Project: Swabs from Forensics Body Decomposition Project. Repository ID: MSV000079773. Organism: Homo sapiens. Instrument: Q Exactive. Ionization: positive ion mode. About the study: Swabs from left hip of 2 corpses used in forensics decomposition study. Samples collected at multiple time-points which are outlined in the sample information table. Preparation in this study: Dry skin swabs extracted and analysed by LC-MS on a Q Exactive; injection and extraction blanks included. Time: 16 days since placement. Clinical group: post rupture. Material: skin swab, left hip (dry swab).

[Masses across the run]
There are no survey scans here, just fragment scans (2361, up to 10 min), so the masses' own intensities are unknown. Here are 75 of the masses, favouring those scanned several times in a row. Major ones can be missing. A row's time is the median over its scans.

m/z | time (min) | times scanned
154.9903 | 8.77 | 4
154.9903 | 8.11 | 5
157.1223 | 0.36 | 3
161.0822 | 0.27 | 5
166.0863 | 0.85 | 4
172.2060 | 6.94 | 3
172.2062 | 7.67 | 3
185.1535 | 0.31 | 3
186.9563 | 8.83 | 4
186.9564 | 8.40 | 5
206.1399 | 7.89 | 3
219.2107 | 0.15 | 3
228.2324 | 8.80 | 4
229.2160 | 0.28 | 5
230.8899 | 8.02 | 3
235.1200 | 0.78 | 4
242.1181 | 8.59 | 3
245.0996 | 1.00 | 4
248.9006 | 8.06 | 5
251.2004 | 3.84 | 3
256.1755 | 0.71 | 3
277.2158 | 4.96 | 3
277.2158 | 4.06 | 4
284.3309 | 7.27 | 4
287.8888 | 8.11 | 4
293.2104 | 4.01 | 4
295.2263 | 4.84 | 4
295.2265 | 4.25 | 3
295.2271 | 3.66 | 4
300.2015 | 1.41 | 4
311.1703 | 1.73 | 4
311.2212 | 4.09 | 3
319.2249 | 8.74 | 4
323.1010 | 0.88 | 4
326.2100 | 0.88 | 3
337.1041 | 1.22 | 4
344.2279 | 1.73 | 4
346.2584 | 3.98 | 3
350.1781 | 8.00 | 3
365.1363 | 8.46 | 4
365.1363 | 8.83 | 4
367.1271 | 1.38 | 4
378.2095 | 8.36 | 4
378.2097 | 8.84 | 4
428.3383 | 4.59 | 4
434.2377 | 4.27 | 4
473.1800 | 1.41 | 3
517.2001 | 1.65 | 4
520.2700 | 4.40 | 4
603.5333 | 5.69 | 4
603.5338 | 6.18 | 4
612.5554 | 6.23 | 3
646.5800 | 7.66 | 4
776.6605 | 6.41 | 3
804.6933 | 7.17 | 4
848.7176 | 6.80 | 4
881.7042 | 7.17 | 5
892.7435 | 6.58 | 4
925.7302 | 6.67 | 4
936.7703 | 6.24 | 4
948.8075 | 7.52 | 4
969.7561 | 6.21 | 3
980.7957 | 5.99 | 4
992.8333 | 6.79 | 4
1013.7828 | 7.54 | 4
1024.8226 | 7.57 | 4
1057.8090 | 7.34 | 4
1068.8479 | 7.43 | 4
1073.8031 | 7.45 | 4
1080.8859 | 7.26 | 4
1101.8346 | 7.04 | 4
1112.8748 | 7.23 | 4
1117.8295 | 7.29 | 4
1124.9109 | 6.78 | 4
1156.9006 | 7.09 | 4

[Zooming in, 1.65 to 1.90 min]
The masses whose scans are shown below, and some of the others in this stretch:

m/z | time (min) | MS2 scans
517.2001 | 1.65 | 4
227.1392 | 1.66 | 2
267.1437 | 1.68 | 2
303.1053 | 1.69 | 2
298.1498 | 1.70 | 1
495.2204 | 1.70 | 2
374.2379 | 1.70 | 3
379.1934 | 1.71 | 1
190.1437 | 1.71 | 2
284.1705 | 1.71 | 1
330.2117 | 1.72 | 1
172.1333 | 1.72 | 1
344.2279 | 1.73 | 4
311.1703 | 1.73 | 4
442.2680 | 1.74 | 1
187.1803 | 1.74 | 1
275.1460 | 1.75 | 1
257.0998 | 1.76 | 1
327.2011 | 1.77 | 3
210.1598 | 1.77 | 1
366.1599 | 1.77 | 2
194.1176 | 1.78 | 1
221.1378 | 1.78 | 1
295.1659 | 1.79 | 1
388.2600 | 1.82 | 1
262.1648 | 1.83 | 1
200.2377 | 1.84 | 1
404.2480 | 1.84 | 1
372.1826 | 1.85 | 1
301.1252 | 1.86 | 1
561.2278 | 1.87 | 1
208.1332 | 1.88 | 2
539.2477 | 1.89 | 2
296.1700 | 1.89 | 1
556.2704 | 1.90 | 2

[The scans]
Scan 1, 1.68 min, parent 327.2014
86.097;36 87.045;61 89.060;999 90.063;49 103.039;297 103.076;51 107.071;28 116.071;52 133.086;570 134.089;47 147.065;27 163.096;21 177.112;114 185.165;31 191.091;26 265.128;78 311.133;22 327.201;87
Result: Best structure, with high confidence: heptaethylene glycol, OCCOCCOCCOCCOCCOCCOCCO (C14H30O8, [M+H]+). (p = 0.94). Likely class: Organooxygen compounds.
Peak formulas, by exact mass:
87.045 = C4H7O2+
89.060 = C4H9O2+ (piece *CCOCCO)
103.039 = C4H7O3+
103.076 = C5H11O2+
177.112 = C8H17O4+ (piece *CCOCCOCCOCCO)
265.128 = C11H21O7+
327.201 = precursor
Structure candidates for C14H30O8 [M+H]+, most likely first:
heptaethylene glycol, OCCOCCOCCOCCOCCOCCOCCO: 0.94
none of these: 0.06

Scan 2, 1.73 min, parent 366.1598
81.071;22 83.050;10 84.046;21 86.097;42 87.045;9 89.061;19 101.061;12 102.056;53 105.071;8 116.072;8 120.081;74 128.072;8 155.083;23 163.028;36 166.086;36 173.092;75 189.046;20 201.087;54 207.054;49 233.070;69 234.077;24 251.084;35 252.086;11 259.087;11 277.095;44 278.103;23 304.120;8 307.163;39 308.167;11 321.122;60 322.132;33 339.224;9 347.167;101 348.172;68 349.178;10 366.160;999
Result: Small ions: 173.092 C7H13N2O3+, 120.081 C8H10N+, 105.071 C8H9+, 101.061 C5H9O2+, 89.061 C4H9O2+, 86.097 C5H12N+. Often a marker: 120.081 (phenylalanine immonium), 89.061 (polyethylene glycol unit), 86.097 (leucine or isoleucine immonium); isomers are possible.

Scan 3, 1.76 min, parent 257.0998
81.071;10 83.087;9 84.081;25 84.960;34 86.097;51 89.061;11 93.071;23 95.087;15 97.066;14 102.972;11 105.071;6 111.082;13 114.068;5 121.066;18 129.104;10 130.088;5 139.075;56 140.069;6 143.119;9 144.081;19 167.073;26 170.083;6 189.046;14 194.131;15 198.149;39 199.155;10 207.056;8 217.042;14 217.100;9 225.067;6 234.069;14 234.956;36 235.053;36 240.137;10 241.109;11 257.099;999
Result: Small ions: 86.097 C5H12N+, 84.081 C5H10N+, 81.071 C6H9+. Often a marker: 86.097 (leucine or isoleucine immonium), 84.081 (lysine or pipecolate immonium); isomers are possible.

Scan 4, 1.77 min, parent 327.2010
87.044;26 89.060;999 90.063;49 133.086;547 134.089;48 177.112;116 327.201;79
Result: [M+H]+ of C14H30O8, probably heptaethylene glycol, OCCOCCOCCOCCOCCOCCOCCO. (p = 0.85). Likely class: Organooxygen compounds.
Peak formulas, by exact mass:
89.060 = C4H9O2+ (piece *CCOCCO)
177.112 = C8H17O4+ (piece *CCOCCOCCOCCO)
327.201 = precursor
Structure candidates for C14H30O8 [M+H]+, most likely first:
heptaethylene glycol, OCCOCCOCCOCCOCCOCCOCCO: 0.85
none of these: 0.15

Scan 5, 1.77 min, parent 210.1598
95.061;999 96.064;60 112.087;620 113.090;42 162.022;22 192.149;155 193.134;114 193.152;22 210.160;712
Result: Likely formula C11H19N3O ([M+H]+, ion C11H20N3O+). (p = 0.98). Likely class: Fatty Acyls.
Peak formulas, by exact mass:
95.061 = C5H7N2+ loss of C6H13NO
112.087 = C5H10N3+ loss of C6H10O
192.149 = C11H18N3+ loss of H2O
193.134 = C11H17N2O+ loss of NH3
210.160 = precursor

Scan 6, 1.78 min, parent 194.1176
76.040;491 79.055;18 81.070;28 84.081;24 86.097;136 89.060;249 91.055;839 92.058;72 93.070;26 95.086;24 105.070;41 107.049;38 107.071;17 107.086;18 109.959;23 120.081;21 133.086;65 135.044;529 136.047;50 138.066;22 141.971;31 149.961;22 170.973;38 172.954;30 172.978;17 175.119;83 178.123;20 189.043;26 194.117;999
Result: The ion is C11H16NO2+. (p = 1.00).
Peak formulas, by exact mass:
76.040 = C2H6NO2+ loss of C9H10
86.097 = C5H12N+ loss of C6H4O2
91.055 = C7H7+ loss of C4H9NO2
105.070 = C8H9+ loss of C3H7NO2
107.049 = C7H7O+ loss of C4H9NO
135.044 = C8H7O2+ loss of C3H9N
194.117 = precursor

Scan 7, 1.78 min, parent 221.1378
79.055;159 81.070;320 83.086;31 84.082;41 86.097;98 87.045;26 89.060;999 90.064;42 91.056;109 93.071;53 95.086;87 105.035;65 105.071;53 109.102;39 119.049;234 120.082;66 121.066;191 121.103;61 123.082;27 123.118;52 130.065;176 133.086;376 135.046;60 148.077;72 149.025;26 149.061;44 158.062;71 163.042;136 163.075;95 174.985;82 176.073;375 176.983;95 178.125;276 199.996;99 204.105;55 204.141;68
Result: Tentative composition C10H21O5+. May be an in-source fragment. (p = 0.84).
Peak formulas, by exact mass:
79.055 = C6H7+
81.070 = C6H9+
89.060 = C4H9O2+ loss of C6H12O3
95.086 = C7H11+
119.049 = C8H7O+

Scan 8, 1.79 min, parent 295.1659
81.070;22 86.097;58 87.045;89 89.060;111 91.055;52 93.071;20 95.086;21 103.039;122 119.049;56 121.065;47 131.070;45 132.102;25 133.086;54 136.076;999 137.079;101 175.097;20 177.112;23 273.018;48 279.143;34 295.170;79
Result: Level 3: C15H22N2O4 | [M+H]+ | H-Tyr-Leu-OH or isomer | c1(O)ccc(CC(N)C(=O)NC(CC(C)C)C(=O)O)cc1 Alternative with the same formula: H-Tyr-Ile-OH (CCC(C)C(NC(=O)C(N)Cc1ccc(O)cc1)C(=O)O).
Peak formulas, by exact mass:
86.097 = C5H12N+
91.055 = C7H7+
119.049 = C8H7O+ loss of C7H16N2O3
121.065 = C8H9O+ loss of C7H14N2O3
132.102 = C6H14NO2+ loss of C9H9NO2
136.076 = C8H10NO+ loss of C7H13NO3

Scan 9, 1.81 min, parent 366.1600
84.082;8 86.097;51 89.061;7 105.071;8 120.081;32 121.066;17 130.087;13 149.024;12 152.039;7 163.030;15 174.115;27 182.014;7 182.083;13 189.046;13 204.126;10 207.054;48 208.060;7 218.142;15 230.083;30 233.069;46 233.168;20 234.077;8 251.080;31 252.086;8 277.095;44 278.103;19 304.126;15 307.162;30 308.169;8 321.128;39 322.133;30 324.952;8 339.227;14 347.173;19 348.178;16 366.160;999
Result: Small ions: 130.087 C6H12NO2+, 120.081 C8H10N+, 89.061 C4H9O2+, 86.097 C5H12N+, 84.082 C5H10N+. Often a marker: 120.081 (phenylalanine immonium), 86.097 (leucine or isoleucine immonium), 84.082 (lysine or pipecolate immonium); isomers are possible.

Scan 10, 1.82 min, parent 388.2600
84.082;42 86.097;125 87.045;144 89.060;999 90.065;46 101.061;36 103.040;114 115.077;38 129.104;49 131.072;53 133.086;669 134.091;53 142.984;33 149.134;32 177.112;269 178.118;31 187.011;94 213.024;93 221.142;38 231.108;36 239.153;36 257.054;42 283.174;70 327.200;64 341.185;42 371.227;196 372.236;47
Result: Small ions: 89.060 C4H9O2+, 86.097 C5H12N+. Often a marker: 89.060 (polyethylene glycol unit); isomers are possible. Tentative formulas, best first: C20H39NO4P+, score 0.16.

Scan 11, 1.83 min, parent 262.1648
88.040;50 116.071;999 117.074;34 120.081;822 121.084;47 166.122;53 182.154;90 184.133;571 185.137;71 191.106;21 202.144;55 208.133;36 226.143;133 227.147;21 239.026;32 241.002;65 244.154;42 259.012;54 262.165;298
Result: Likely formula C12H23NO5 ([M+H]+, ion C12H24NO5+). (p = 0.97).
Peak formulas, by exact mass:
88.040 = C3H6NO2+ loss of C9H18O3
116.071 = C5H10NO2+ loss of C7H14O3
120.081 = C8H10N+
166.122 = C10H16NO+
182.154 = C11H20NO+ loss of CH4O4
184.133 = C10H18NO2+ loss of C2H6O3
202.144 = C10H20NO3+ loss of C2H4O2
226.143 = C12H20NO3+ loss of 2 H2O
244.154 = C12H22NO4+ loss of H2O
262.165 = precursor

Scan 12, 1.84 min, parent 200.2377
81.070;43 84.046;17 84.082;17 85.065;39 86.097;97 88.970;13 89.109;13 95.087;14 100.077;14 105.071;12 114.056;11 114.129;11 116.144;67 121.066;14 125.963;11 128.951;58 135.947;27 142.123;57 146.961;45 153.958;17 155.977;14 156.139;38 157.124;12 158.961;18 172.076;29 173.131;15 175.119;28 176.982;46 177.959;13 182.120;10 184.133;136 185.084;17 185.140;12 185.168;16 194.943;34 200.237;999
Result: Tentative composition C13H30N+.

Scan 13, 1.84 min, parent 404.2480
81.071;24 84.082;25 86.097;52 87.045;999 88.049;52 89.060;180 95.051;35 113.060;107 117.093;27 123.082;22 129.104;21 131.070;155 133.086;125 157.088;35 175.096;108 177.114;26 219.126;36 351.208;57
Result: Small ions: 89.060 C4H9O2+, 87.045 C4H7O2+, 86.097 C5H12N+. Often a marker: 89.060 (polyethylene glycol unit); isomers are possible.

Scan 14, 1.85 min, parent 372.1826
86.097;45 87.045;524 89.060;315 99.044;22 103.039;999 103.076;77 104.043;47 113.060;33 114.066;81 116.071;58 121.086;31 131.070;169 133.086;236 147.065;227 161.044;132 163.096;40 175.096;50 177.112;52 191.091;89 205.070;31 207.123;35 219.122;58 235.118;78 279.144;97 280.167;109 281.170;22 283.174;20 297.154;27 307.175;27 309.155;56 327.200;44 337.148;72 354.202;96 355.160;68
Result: Small ions: 116.071 C5H10NO2+, 103.076 C5H11O2+, 103.039 C4H7O3+, 89.060 C4H9O2+, 87.045 C4H7O2+. Often a marker: 89.060 (polyethylene glycol unit); isomers are possible. Tentative formulas, best first: C18H30NO5S+, score 0.25.

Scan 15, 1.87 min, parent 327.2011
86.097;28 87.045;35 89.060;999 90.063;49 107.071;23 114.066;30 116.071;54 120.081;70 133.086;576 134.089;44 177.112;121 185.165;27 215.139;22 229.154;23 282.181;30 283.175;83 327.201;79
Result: Best structure, with high confidence: heptaethylene glycol, OCCOCCOCCOCCOCCOCCOCCO (C14H30O8, [M+H]+). (p = 0.96). Likely class: Organooxygen compounds.
Peak formulas, by exact mass:
89.060 = C4H9O2+ (piece *CCOCCO)
177.112 = C8H17O4+ (piece *CCOCCOCCOCCO)
283.175 = C12H27O7+ loss of C2H4O
327.201 = precursor
Structure candidates for C14H30O8 [M+H]+, most likely first:
heptaethylene glycol, OCCOCCOCCOCCOCCOCCOCCO: 0.96
none of these: 0.04

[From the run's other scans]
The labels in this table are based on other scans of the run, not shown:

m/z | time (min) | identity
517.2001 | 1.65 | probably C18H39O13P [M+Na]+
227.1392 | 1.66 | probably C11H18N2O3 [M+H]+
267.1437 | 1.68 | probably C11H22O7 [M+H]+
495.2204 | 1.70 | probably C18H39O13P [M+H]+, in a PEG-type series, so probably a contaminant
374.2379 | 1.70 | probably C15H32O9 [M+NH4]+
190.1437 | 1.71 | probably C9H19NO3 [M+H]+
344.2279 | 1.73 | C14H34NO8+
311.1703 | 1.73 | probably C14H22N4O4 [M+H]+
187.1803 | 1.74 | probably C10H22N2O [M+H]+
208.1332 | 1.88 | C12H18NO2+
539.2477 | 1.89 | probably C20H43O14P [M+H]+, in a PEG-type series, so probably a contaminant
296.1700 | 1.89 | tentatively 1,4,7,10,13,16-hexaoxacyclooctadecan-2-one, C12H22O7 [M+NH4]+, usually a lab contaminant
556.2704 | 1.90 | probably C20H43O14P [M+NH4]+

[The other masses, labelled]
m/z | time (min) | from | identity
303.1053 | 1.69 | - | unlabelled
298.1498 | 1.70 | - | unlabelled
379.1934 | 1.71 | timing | probably [M+Na]+ of the molecule that gives 374.2379 (C15H32O9)
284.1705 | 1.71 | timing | probably [M+NH4]+ of the molecule that gives 267.1437 (C11H22O7)
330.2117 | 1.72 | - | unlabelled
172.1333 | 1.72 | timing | probably [M+H-H2O]+ of the molecule that gives 190.1437 (C9H19NO3)
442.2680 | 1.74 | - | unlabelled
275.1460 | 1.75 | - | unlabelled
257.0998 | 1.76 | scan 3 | unlabelled
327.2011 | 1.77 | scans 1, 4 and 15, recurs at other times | heptaethylene glycol, C14H30O8 [M+H]+, usually a lab contaminant (perhaps background, or a peak's tail)
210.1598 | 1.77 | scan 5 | probably C11H19N3O [M+H]+
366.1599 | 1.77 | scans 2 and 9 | unlabelled
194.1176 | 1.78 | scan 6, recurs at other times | C11H16NO2+ (perhaps background, or a peak's tail)
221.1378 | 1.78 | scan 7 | tentatively C10H21O5+
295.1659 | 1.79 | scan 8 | tentatively H-Tyr-Leu-OH or an isomer, C15H22N2O4 [M+H]+
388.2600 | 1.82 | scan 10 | unlabelled
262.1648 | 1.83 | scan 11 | probably C12H23NO5 [M+H]+
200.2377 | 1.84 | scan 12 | tentatively C13H30N+
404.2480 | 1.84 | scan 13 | unlabelled
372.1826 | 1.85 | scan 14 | unlabelled
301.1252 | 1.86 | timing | probably [M+Na]+ of the molecule that gives 296.1700 (tentatively 1,4,7,10,13,16-hexaoxacyclooctadecan-2-one), usually a lab contaminant
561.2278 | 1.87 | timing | probably [M+Na]+ of the molecule that gives 539.2477 (C20H43O14P), in a PEG-type series, so probably a contaminant

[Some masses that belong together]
- At 1.68 min, 2 masses probably come from one molecule, C11H22O7: 267.1437 [M+H]+ and 284.1705 [M+NH4]+.
- At 1.70 min, 2 masses probably come from one molecule, C15H32O9: 374.2379 [M+NH4]+ and 379.1934 [M+Na]+.
- At 1.71 min, 2 masses probably come from one molecule, C9H19NO3: 190.1437 [M+H]+ and 172.1333 [M+H-H2O]+.
- At 1.89 min, 2 masses probably come from one molecule, C20H43O14P, in a PEG-type series, so probably a contaminant: 539.2477 [M+H]+ and 561.2278 [M+Na]+.
- At 1.89 min, 2 masses probably come from one molecule, tentatively 1,4,7,10,13,16-hexaoxacyclooctadecan-2-one (C12H22O7), usually a lab contaminant: 296.1700 [M+NH4]+ and 301.1252 [M+Na]+.